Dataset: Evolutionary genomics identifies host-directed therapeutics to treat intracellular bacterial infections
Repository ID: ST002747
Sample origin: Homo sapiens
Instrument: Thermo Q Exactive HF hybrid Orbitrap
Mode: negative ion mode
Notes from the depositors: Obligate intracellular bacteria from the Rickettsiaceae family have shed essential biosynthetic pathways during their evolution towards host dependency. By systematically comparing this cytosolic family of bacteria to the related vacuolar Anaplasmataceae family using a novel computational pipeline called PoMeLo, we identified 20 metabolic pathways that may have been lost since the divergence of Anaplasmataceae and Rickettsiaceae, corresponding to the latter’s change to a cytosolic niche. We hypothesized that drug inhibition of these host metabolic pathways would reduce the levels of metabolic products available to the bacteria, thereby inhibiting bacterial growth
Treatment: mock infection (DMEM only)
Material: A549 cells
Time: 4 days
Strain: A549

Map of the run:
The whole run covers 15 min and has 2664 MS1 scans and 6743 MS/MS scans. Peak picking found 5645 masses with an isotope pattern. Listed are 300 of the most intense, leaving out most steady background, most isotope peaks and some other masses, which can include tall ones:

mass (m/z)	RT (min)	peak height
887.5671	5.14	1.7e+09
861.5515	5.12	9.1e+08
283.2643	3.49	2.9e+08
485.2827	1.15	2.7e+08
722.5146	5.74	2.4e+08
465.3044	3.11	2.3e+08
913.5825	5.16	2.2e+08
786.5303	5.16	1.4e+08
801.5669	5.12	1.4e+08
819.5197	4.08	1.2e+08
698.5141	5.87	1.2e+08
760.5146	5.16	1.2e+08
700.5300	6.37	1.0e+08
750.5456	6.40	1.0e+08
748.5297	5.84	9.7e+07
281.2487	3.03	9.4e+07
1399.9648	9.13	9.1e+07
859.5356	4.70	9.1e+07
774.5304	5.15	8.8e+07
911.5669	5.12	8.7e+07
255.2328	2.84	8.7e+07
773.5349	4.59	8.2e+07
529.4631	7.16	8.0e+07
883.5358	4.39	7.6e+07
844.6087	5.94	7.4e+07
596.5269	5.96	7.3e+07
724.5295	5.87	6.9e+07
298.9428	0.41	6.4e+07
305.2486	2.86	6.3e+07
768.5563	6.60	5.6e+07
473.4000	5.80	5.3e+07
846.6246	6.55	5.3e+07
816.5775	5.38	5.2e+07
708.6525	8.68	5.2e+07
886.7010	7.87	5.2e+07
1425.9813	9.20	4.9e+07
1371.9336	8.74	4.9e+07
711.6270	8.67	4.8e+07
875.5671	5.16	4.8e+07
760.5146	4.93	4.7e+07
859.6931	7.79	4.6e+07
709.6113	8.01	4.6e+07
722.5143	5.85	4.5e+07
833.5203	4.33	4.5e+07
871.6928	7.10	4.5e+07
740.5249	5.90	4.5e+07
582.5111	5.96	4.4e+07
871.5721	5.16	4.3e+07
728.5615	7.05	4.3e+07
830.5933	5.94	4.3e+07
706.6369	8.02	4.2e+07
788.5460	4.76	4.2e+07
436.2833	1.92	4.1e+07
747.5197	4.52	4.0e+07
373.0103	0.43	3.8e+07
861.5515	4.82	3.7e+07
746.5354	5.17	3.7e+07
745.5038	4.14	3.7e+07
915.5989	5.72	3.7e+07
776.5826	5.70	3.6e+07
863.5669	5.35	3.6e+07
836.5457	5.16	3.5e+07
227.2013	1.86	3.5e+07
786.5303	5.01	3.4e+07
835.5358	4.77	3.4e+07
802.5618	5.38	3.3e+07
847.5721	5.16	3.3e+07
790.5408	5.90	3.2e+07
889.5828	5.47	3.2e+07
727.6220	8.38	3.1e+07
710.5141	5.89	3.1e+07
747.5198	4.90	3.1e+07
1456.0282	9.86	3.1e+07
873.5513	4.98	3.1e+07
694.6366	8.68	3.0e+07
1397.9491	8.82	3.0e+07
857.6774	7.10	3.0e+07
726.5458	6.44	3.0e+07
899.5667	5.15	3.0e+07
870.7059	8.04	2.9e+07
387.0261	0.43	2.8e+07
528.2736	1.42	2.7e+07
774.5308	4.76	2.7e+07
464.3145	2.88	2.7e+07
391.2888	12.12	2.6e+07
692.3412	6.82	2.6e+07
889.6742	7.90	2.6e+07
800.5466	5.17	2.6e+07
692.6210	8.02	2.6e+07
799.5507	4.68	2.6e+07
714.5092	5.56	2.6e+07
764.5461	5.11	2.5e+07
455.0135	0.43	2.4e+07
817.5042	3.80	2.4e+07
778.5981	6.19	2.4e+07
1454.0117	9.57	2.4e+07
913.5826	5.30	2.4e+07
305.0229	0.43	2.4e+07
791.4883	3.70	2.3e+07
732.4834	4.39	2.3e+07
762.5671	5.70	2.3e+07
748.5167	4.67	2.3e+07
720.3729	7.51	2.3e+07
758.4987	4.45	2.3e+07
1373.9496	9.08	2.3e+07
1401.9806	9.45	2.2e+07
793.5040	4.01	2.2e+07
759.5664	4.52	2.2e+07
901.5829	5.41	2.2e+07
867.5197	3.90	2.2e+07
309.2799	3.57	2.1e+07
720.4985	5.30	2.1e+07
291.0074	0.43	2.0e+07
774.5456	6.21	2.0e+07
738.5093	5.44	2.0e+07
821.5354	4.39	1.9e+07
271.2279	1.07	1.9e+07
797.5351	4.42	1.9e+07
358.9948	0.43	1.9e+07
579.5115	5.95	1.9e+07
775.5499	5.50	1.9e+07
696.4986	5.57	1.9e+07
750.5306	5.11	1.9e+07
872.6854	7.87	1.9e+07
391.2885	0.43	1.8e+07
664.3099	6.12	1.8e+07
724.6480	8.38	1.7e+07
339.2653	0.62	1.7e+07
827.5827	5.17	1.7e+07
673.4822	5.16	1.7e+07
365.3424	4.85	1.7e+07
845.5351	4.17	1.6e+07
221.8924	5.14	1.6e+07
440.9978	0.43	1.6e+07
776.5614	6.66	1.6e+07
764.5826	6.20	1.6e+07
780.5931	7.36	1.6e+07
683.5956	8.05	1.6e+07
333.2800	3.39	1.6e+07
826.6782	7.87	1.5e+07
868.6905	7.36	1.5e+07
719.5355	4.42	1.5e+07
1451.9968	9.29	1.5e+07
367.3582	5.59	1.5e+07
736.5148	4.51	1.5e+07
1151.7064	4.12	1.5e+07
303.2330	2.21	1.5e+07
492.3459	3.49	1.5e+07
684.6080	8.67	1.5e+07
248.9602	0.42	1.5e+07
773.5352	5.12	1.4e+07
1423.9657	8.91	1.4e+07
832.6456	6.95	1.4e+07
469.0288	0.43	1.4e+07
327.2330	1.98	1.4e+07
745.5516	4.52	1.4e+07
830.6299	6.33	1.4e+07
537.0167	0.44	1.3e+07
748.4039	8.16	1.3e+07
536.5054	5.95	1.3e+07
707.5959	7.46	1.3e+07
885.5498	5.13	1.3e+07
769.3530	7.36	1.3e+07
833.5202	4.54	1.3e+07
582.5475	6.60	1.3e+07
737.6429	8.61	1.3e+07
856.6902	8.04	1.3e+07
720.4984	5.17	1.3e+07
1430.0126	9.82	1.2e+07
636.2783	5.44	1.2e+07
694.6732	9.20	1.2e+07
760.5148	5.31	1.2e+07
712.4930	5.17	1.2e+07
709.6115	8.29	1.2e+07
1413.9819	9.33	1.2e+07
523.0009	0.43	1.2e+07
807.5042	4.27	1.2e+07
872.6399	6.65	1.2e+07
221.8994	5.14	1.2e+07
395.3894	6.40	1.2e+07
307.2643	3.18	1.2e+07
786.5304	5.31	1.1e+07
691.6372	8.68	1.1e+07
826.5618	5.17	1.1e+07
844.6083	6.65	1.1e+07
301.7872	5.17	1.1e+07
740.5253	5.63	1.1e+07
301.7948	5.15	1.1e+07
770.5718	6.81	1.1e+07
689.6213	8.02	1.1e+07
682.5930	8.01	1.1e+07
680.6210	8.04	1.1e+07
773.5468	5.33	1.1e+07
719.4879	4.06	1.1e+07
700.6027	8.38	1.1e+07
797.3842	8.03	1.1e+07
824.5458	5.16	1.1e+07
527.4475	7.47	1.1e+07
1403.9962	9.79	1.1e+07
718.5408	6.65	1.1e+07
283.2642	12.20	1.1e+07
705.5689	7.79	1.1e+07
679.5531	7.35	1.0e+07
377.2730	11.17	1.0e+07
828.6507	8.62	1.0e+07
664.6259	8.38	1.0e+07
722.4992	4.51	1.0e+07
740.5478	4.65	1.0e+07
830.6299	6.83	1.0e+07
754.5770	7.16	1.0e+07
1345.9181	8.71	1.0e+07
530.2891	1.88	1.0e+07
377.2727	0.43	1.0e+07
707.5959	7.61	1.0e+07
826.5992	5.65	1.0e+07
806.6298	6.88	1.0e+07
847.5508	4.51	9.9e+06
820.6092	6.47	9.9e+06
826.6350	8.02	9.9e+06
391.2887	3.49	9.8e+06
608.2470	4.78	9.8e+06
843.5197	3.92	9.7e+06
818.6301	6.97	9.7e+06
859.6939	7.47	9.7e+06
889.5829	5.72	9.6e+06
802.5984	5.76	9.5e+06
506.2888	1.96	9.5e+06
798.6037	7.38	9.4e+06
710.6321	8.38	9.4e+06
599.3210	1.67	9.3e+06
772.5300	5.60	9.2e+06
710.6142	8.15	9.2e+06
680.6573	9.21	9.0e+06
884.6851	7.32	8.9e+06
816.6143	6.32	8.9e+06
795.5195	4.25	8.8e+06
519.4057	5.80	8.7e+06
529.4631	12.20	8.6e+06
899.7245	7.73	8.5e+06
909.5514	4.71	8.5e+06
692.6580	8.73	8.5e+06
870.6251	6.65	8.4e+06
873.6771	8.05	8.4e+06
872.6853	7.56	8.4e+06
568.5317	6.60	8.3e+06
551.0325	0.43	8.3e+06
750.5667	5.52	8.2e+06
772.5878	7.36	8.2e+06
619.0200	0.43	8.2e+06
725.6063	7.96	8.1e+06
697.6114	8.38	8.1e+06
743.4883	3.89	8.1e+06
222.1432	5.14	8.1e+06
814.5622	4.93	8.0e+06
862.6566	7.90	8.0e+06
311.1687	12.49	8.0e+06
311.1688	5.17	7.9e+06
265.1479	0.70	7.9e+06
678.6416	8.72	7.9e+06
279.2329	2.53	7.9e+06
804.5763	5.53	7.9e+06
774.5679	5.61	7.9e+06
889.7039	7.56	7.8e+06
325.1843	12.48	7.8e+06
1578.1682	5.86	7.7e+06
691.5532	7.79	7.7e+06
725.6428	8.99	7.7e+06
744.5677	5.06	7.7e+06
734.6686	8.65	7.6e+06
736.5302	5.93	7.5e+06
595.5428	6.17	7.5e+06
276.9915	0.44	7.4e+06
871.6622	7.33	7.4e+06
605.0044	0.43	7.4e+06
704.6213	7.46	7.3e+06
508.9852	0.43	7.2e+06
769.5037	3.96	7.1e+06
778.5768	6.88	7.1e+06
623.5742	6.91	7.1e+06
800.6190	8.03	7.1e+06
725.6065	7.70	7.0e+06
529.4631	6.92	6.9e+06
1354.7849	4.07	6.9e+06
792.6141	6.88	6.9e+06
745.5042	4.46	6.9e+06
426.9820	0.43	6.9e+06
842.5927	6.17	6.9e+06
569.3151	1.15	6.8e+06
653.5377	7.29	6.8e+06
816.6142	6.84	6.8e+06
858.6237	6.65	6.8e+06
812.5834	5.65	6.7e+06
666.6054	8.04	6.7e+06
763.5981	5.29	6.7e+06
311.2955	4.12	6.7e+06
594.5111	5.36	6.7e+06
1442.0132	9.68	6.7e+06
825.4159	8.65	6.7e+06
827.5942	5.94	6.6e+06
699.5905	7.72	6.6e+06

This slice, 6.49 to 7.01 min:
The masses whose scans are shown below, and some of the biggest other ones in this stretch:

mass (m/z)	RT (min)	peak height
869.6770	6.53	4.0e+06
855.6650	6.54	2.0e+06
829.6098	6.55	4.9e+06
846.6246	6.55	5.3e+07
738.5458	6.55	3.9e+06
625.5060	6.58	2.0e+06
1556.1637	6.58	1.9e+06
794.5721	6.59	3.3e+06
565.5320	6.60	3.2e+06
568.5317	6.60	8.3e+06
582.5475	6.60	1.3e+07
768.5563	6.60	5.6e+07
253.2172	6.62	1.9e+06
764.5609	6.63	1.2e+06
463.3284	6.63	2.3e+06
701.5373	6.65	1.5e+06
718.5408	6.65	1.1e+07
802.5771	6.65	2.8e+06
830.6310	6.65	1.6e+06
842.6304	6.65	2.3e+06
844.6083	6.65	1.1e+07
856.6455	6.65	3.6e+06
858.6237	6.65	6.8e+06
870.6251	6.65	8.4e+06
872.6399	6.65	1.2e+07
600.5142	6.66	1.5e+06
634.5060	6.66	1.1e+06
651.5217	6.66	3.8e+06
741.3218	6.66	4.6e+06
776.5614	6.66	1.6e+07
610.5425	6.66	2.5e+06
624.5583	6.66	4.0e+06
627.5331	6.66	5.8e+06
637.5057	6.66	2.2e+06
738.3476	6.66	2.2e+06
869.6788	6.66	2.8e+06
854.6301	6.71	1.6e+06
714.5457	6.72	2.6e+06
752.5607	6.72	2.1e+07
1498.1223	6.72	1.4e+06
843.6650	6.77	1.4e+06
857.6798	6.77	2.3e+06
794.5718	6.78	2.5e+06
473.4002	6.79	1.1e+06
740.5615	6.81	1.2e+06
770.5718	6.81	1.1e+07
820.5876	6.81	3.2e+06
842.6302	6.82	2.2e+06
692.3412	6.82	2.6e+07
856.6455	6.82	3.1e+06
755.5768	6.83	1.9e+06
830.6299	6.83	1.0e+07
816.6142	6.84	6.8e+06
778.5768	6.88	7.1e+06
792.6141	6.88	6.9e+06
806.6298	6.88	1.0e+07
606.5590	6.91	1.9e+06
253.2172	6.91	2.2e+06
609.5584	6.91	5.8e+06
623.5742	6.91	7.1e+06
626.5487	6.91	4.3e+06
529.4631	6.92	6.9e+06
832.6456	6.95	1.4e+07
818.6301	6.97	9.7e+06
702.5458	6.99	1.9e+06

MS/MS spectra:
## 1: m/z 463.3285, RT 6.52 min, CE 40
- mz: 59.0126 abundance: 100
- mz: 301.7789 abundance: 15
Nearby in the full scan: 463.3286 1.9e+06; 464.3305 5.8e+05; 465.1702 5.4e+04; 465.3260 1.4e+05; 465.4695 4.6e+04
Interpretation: Best ion formula, uncertain: C24H47O8-. This scan alone may not settle the call.

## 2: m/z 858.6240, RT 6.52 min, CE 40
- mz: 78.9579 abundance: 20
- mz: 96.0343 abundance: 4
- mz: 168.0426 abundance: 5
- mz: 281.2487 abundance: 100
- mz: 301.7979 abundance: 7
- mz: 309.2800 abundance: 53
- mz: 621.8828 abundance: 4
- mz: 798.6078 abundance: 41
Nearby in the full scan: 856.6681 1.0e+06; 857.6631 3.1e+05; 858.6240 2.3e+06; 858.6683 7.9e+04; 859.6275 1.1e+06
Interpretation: Likely formula C46H88NO8P ([M+HCOO]-, ion C47H89NO10P-). Confidence 0.95. Class: Glycerophospholipids.
Assigned peaks:
m/z 309.2800 C20H37O2-
m/z 281.2487 C18H33O2-
m/z 168.0426 C4H11NO4P-

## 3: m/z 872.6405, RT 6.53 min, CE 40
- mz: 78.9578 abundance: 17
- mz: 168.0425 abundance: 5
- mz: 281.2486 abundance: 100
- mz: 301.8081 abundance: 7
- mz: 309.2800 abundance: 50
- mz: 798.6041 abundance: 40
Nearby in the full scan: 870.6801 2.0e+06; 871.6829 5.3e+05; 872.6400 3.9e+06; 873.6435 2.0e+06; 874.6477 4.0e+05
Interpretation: Comes out with scan 2, and together they fit one molecule, C46H88NO8P, as [M+HCOO]- there and [M+CH3COO]- here. PC 18:1_20:1, C46H88NO8P, [M+CH3COO]-; phosphatidylcholine by its class-specific fragments.
Assigned peaks:
m/z 309.2800 C20H37O2-
m/z 281.2486 C18H33O2-
m/z 168.0425 C4H11NO4P-

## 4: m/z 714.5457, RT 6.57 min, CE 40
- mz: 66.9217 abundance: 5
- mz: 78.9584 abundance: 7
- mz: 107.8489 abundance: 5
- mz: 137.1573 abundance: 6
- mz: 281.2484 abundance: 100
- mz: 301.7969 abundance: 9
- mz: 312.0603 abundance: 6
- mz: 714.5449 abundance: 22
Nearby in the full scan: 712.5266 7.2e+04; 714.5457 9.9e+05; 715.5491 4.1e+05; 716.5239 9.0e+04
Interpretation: Likely formula C40H78NO7P ([M-H]-, ion C40H77NO7P-). Confidence 0.96. Class: Glycerophospholipids.
Assigned peaks:
m/z 714.5449 C40H77NO7P- (precursor)
m/z 281.2484 C18H33O2-
m/z 78.9584 O3P-

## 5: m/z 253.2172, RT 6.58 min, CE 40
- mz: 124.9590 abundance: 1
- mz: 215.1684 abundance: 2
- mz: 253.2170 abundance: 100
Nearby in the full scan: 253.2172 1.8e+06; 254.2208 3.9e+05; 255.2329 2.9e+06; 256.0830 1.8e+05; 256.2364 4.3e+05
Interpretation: Best ion formula, uncertain: C16H29O2-. This scan alone may not settle the call.

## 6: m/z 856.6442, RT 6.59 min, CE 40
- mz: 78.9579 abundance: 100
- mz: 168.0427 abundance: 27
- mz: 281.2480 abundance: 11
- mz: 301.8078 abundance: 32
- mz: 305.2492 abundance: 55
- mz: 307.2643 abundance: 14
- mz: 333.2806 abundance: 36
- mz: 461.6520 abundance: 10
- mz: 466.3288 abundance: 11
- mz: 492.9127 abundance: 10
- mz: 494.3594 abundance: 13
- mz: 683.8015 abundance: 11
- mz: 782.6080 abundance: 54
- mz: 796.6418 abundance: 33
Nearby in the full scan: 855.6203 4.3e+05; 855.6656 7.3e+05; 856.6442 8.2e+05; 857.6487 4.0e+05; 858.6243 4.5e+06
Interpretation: Composition C48H91NO9P-; not identified further. Confidence 0.97. Class: Glycerophospholipids.
Assigned peaks:
m/z 782.6080 C45H85NO7P- (C3H6O2 lost)
m/z 494.3594 C25H53NO6P-
m/z 466.3288 C23H49NO6P-
m/z 307.2643 C20H35O2-
m/z 281.2480 C18H33O2-
m/z 168.0427 C4H11NO4P-

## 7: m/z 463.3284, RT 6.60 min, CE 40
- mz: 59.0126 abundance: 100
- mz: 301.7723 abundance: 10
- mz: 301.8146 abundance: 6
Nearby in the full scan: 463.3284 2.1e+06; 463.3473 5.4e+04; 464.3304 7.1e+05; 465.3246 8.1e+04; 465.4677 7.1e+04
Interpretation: Best ion formula, uncertain: C24H47O8-. This scan alone may not settle the call.

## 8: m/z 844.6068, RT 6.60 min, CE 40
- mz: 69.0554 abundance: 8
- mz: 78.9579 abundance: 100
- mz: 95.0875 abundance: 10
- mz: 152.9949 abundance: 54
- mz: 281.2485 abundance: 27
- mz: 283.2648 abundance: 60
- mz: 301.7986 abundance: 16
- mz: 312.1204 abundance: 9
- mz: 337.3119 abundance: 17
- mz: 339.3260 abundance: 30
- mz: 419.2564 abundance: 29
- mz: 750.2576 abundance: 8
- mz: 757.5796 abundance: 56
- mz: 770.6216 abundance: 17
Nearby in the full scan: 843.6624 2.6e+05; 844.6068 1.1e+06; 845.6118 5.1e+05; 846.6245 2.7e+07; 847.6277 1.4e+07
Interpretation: Likely formula C46H88NO10P ([M-H]-, ion C46H87NO10P-). Confidence 0.97. Class: Glycerophospholipids.
Assigned peaks:
m/z 419.2564 C21H40O6P-
m/z 339.3260 C22H43O2-
m/z 312.1204 C11H23NO7P-
m/z 283.2648 C18H35O2-
m/z 281.2485 C18H33O2-
m/z 152.9949 C3H6O5P-
m/z 78.9579 O3P-

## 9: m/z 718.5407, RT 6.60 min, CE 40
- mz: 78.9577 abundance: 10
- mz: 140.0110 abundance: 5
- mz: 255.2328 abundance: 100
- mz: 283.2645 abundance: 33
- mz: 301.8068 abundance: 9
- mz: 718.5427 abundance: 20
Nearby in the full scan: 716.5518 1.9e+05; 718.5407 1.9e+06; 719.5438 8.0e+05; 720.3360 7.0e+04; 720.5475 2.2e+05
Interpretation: Level 3: PE 16:0_18:0 | C39H78NO8P | [M-H]-.
Assigned peaks:
m/z 718.5427 C39H77NO8P- (precursor)
m/z 283.2645 C18H35O2-
m/z 255.2328 C16H31O2-
m/z 140.0110 C2H7NO4P-

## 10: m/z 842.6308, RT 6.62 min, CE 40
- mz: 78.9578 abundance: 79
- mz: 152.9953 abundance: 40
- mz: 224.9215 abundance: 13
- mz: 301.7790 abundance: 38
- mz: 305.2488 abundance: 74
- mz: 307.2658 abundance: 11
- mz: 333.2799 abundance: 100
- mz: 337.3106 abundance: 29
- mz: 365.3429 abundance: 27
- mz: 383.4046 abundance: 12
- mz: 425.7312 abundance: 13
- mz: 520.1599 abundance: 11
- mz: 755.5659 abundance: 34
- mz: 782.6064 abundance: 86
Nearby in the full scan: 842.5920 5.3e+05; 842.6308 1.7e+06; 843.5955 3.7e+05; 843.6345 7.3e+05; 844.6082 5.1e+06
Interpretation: A weak lead: PC O-38:3, C46H88NO7P, [M+HCOO]-. Confidence 0.53.
Assigned peaks:
m/z 782.6064 C45H85NO7P- (C2H4O2 lost)
m/z 365.3429 C24H45O2-
m/z 337.3106 C22H41O2-
m/z 333.2799 C22H37O2-
m/z 305.2488 C20H33O2-
m/z 152.9953 C3H6O5P-

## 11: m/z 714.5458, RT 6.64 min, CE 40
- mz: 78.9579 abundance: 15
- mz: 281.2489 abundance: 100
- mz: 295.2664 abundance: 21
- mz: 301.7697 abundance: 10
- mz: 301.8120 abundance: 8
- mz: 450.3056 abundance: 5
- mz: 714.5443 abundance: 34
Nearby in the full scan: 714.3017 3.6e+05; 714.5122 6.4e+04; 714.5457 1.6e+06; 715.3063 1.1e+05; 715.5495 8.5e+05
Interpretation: Likely formula C40H78NO7P ([M-H]-, ion C40H77NO7P-). Confidence 0.92. Class: Glycerophospholipids. This scan alone may not settle the call.
Assigned peaks:
m/z 714.5443 C40H77NO7P- (precursor)
m/z 281.2489 C18H33O2-

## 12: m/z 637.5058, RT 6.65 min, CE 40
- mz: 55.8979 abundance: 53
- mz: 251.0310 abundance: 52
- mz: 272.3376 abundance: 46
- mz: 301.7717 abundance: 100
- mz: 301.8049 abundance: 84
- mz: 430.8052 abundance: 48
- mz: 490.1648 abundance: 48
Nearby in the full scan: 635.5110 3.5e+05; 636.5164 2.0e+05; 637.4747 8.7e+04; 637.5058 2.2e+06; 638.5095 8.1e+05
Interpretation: Reads as inorganic or metal-containing ion. Confidence 0.65.

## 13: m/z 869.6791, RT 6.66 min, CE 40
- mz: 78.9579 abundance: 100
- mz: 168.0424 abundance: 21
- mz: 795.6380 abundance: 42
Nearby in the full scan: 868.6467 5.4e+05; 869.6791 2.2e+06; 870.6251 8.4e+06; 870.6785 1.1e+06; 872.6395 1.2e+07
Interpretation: Composition C49H94N2O8P-; not identified further.

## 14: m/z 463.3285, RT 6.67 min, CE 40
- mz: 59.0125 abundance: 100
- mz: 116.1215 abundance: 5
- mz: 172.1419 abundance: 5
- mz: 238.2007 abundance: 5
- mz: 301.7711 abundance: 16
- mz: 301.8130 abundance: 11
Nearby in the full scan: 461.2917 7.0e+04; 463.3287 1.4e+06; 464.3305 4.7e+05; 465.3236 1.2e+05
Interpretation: Best ion formula, uncertain: C24H47O8-. This scan alone may not settle the call.

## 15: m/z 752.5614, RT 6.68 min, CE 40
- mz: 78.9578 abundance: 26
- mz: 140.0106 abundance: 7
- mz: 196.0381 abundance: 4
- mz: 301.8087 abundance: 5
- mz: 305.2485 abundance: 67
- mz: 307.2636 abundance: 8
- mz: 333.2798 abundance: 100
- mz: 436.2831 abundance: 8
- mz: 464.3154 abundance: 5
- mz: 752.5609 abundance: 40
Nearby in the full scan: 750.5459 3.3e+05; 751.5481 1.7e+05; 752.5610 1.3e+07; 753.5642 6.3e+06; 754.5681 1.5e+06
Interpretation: Likely formula C43H80NO7P ([M-H]-, ion C43H79NO7P-). Confidence 0.92. Class: Glycerophospholipids. This scan alone may not settle the call.
Assigned peaks:
m/z 752.5609 C43H79NO7P- (precursor)
m/z 436.2831 C21H43NO6P-
m/z 333.2798 C22H37O2-
m/z 307.2636 C20H35O2-
m/z 305.2485 C20H33O2-
m/z 196.0381 C5H11NO5P-

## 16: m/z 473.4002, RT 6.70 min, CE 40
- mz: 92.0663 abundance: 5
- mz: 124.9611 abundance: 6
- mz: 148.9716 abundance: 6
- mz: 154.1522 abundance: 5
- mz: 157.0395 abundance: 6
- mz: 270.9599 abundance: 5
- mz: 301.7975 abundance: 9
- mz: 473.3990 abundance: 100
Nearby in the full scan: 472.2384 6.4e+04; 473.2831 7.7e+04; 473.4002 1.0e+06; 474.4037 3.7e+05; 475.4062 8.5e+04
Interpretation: Best ion formula, uncertain: C31H53O3-. This scan alone may not settle the call.

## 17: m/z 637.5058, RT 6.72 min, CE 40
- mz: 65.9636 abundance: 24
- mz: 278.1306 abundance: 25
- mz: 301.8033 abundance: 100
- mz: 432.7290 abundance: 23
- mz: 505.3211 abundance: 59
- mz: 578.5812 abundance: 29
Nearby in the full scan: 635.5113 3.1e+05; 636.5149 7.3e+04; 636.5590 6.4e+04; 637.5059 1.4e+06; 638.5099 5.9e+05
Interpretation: Reads as inorganic or metal-containing ion. Confidence 0.65.

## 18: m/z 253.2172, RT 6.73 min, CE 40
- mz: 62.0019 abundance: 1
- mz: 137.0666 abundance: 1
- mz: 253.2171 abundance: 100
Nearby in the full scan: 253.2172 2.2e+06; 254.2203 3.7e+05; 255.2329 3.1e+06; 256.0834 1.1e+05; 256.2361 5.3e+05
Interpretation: Best ion formula, uncertain: C16H29O2-. This scan alone may not settle the call.

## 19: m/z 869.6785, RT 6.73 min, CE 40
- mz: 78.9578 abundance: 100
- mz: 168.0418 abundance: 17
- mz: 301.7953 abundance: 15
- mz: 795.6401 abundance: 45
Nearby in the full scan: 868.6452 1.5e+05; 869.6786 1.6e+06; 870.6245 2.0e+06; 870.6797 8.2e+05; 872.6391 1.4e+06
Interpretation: Composition C49H94N2O8P-; not identified further.

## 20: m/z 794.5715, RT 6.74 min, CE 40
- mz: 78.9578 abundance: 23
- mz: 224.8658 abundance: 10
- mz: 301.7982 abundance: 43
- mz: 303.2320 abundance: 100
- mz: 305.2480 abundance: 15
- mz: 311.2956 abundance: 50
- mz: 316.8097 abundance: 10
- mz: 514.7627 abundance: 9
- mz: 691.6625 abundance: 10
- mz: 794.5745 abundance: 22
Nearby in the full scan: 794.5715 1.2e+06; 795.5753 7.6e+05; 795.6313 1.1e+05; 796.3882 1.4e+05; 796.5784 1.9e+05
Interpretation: Composition C45H81NO8P-; not identified further. Confidence 0.98. Class: Glycerophospholipids. This scan alone may not settle the call.
Assigned peaks:
m/z 794.5745 C45H81NO8P- (precursor)
m/z 311.2956 C20H39O2-
m/z 305.2480 C20H33O2-
m/z 303.2320 C20H31O2-

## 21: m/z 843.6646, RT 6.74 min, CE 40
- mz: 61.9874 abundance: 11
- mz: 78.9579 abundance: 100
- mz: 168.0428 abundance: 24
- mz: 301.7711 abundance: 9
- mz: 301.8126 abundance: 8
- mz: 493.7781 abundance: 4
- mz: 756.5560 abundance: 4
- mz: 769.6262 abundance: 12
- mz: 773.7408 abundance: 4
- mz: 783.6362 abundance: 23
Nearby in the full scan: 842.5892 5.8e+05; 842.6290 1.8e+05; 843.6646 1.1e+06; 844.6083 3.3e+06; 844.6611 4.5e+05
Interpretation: Best ion formula, uncertain: C47H92N2O8P-.

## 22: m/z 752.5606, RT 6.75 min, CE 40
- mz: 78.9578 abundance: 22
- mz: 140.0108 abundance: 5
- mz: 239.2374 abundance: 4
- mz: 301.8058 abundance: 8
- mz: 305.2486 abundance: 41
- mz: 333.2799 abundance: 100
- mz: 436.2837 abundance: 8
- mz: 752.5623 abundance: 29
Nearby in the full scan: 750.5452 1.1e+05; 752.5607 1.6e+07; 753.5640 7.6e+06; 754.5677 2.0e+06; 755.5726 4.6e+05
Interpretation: Composition C43H79NO7P-; not identified further. Confidence 0.98. Class: Glycerophospholipids. This scan alone may not settle the call.
Assigned peaks:
m/z 752.5623 C43H79NO7P- (precursor)
m/z 436.2837 C21H43NO6P-
m/z 333.2799 C22H37O2-
m/z 305.2486 C20H33O2-
m/z 239.2374 C16H31O-
m/z 140.0108 C2H7NO4P-

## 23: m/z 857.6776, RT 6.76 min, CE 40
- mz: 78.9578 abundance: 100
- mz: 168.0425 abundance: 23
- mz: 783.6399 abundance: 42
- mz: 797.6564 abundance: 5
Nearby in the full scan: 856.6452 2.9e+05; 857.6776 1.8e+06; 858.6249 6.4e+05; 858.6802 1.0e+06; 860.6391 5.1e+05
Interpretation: Composition C48H94N2O8P-; not identified further.

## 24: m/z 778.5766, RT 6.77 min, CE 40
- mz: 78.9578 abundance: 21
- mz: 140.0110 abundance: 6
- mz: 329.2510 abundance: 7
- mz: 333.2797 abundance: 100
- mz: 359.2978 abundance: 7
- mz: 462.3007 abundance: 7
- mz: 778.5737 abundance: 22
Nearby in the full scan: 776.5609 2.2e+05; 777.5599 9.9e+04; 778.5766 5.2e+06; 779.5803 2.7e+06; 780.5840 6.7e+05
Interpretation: Likely formula C45H82NO7P ([M-H]-, ion C45H81NO7P-). Confidence 0.93. Class: Glycerophospholipids. This scan alone may not settle the call.
Assigned peaks:
m/z 778.5737 C45H81NO7P- (precursor)
m/z 333.2797 C22H37O2-
m/z 140.0110 C2H7NO4P-

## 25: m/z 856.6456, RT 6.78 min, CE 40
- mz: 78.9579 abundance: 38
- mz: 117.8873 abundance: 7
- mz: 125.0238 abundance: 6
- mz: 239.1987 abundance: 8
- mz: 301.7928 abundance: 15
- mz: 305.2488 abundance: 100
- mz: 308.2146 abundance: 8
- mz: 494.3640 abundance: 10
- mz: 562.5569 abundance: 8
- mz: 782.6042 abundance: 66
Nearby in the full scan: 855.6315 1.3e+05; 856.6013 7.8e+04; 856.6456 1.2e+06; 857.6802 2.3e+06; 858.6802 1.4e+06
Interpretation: A weak lead: PC O-38:3, C46H88NO7P, [M+CH3COO]-. Confidence 0.63.
Assigned peaks:
m/z 782.6042 C45H85NO7P- (C3H6O2 lost)
m/z 562.5569 C37H72NO2-
m/z 305.2488 C20H33O2-
m/z 125.0238 C6H5O3-

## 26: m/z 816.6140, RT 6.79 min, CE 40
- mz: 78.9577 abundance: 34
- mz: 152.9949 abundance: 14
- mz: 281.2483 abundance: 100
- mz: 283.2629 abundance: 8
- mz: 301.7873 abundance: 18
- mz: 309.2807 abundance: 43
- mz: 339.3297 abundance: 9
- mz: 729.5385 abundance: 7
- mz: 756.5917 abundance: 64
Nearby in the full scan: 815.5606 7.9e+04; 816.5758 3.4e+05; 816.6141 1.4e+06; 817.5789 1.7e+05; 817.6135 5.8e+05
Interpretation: A weak lead: PC O-36:2, C44H86NO7P, [M+HCOO]-. Confidence 0.50.
Assigned peaks:
m/z 756.5917 C43H83NO7P- (C2H4O2 lost)
m/z 283.2629 C18H35O2-
m/z 281.2483 C18H33O2-
m/z 152.9949 C3H6O5P-

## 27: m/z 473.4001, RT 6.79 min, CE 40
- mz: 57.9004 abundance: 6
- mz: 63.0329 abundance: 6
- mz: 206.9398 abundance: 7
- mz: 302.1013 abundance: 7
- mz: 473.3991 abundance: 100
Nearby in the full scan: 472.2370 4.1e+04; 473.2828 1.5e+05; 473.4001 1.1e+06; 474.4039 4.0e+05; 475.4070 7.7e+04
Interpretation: Best ion formula, uncertain: C31H53O3-. This scan alone may not settle the call.

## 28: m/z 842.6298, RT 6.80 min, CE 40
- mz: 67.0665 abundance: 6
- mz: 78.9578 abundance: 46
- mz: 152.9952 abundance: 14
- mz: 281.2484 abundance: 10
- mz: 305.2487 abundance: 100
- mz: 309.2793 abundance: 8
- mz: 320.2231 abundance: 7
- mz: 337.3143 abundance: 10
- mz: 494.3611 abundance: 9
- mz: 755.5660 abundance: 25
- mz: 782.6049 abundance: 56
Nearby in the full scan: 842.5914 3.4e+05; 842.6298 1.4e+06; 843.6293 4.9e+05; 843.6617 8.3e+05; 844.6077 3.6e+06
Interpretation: Comes out with scan 25, and together they fit one molecule, C46H88NO7P, as [M+CH3COO]- there and [M+HCOO]- here. A weak lead: PC O-38:3, C46H88NO7P, [M+HCOO]-. Confidence 0.60.
Assigned peaks:
m/z 782.6049 C45H85NO7P- (C2H4O2 lost)
m/z 494.3611 C25H53NO6P-
m/z 320.2231 C19H30NO3-
m/z 309.2793 C20H37O2-
m/z 305.2487 C20H33O2-
m/z 281.2484 C18H33O2-
m/z 152.9952 C3H6O5P-

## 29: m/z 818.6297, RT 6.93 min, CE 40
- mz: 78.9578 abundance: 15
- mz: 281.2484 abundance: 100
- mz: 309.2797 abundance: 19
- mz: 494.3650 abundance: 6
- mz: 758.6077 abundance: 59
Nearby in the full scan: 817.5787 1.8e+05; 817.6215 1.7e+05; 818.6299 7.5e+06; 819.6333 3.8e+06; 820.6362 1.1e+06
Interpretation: A weak lead: PC O-36:1, C44H88NO7P, [M+HCOO]-. Confidence 0.61.
Assigned peaks:
m/z 758.6077 C43H85NO7P- (C2H4O2 lost)
m/z 309.2797 C20H37O2-
m/z 281.2484 C18H33O2-

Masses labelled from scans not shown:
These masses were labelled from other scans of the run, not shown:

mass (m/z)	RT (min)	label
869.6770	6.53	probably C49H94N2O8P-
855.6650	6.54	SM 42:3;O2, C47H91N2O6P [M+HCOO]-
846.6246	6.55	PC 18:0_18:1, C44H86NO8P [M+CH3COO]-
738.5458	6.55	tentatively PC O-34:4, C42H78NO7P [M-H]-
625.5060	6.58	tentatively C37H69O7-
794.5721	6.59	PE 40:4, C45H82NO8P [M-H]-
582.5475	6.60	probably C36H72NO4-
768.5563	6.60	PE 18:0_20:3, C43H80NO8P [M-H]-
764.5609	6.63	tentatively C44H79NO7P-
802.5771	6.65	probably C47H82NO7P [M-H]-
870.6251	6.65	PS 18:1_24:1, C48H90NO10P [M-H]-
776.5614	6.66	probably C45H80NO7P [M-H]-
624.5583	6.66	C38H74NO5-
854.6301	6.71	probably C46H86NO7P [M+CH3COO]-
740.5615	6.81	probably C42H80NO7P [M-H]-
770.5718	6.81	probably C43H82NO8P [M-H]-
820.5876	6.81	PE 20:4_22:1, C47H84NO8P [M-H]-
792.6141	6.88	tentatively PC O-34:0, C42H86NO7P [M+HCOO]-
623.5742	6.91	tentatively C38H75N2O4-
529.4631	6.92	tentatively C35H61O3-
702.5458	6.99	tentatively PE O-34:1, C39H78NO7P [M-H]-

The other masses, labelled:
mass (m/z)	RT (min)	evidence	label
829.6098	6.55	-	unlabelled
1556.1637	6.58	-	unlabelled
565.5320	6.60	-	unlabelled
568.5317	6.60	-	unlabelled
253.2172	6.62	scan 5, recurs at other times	tentatively C16H29O2- (perhaps background, or a peak's tail)
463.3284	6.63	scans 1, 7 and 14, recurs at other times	tentatively C24H47O8- (perhaps background, or a peak's tail)
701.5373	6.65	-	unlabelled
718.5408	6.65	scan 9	PE 16:0_18:0, C39H78NO8P [M-H]-
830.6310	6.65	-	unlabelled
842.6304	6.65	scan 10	tentatively PC O-38:3, C46H88NO7P [M+HCOO]-
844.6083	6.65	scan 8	probably C46H88NO10P [M-H]-
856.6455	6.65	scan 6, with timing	probably [M+CH3COO]- of the molecule that gives 842.6304 (tentatively PC O-38:3)
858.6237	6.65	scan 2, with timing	probably [M+HCOO]- of the molecule that gives 872.6399 (PC 18:1_20:1)
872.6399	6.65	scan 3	PC 18:1_20:1, C46H88NO8P [M+CH3COO]-
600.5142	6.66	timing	probably [M+Cl]- of the molecule that gives 624.5583 (C36H71NO3)
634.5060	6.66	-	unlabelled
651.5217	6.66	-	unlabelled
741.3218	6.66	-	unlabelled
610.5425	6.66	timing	probably [M+HCOO]- of the molecule that gives 624.5583 (C36H71NO3)
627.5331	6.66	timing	probably [M+NO3]- of the molecule that gives 624.5583 (C36H71NO3)
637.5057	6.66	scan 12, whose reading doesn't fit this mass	unlabelled
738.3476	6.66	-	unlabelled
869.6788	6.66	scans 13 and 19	probably C49H94N2O8P-
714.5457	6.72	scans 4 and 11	probably C40H78NO7P [M-H]-
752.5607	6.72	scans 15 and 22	probably C43H80NO7P [M-H]-
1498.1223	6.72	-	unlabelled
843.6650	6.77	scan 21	tentatively C47H92N2O8P-
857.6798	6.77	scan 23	probably C48H94N2O8P-
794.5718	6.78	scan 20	probably C45H81NO8P-
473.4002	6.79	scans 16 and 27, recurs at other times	tentatively C31H53O3- (perhaps background, or a peak's tail)
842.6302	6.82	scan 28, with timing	probably [M+HCOO]- of the molecule that gives 856.6455 (tentatively PC O-38:3)
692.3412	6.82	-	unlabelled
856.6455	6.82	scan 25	tentatively PC O-38:3, C46H88NO7P [M+CH3COO]-
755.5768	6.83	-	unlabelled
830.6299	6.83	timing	probably [M+CH3COO]- of the molecule that gives 816.6142 (tentatively PC O-36:2)
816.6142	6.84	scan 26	tentatively PC O-36:2, C44H86NO7P [M+HCOO]-
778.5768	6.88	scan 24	probably C45H82NO7P [M-H]-
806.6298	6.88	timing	probably [M+CH3COO]- of the molecule that gives 792.6141 (tentatively PC O-34:0)
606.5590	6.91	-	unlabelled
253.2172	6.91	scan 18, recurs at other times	tentatively C16H29O2- (perhaps background, or a peak's tail)
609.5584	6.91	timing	probably [M+HCOO]- of the molecule that gives 623.5742 (tentatively C36H72N2O2)
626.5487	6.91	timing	probably [M+NO3]- of the molecule that gives 623.5742 (tentatively C36H72N2O2)
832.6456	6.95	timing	probably [M+CH3COO]- of the molecule that gives 818.6301 (tentatively PC O-36:1)
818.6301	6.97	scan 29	tentatively PC O-36:1, C44H88NO7P [M+HCOO]-

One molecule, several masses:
- At 6.65 min, 2 masses probably come from one molecule, PC 18:1_20:1 (C46H88NO8P): 872.6399 [M+CH3COO]- and 858.6237 [M+HCOO]-.
- At 6.65 min, 2 masses probably come from one molecule, tentatively PC O-38:3 (C46H88NO7P): 842.6304 [M+HCOO]- and 856.6455 [M+CH3COO]-.
- At 6.66 min, 4 masses probably come from one molecule, C36H71NO3: 624.5583 [M+CH3COO]-, 610.5425 [M+HCOO]-, 600.5142 [M+Cl]- and 627.5331 [M+NO3]-.
- At 6.82 min, 2 masses probably come from one molecule, tentatively PC O-38:3 (C46H88NO7P): 856.6455 [M+CH3COO]- and 842.6302 [M+HCOO]-.
- At 6.84 min, 2 masses probably come from one molecule, tentatively PC O-36:2 (C44H86NO7P): 816.6142 [M+HCOO]- and 830.6299 [M+CH3COO]-.
- At 6.88 min, 2 masses probably come from one molecule, tentatively PC O-34:0 (C42H86NO7P): 792.6141 [M+HCOO]- and 806.6298 [M+CH3COO]-.
- At 6.91 min, 3 masses probably come from one molecule, C36H72N2O2: 623.5742 [M+CH3COO]-, 609.5584 [M+HCOO]- and 626.5487 [M+NO3]-.
- At 6.97 min, 2 masses probably come from one molecule, tentatively PC O-36:1 (C44H88NO7P): 818.6301 [M+HCOO]- and 832.6456 [M+CH3COO]-.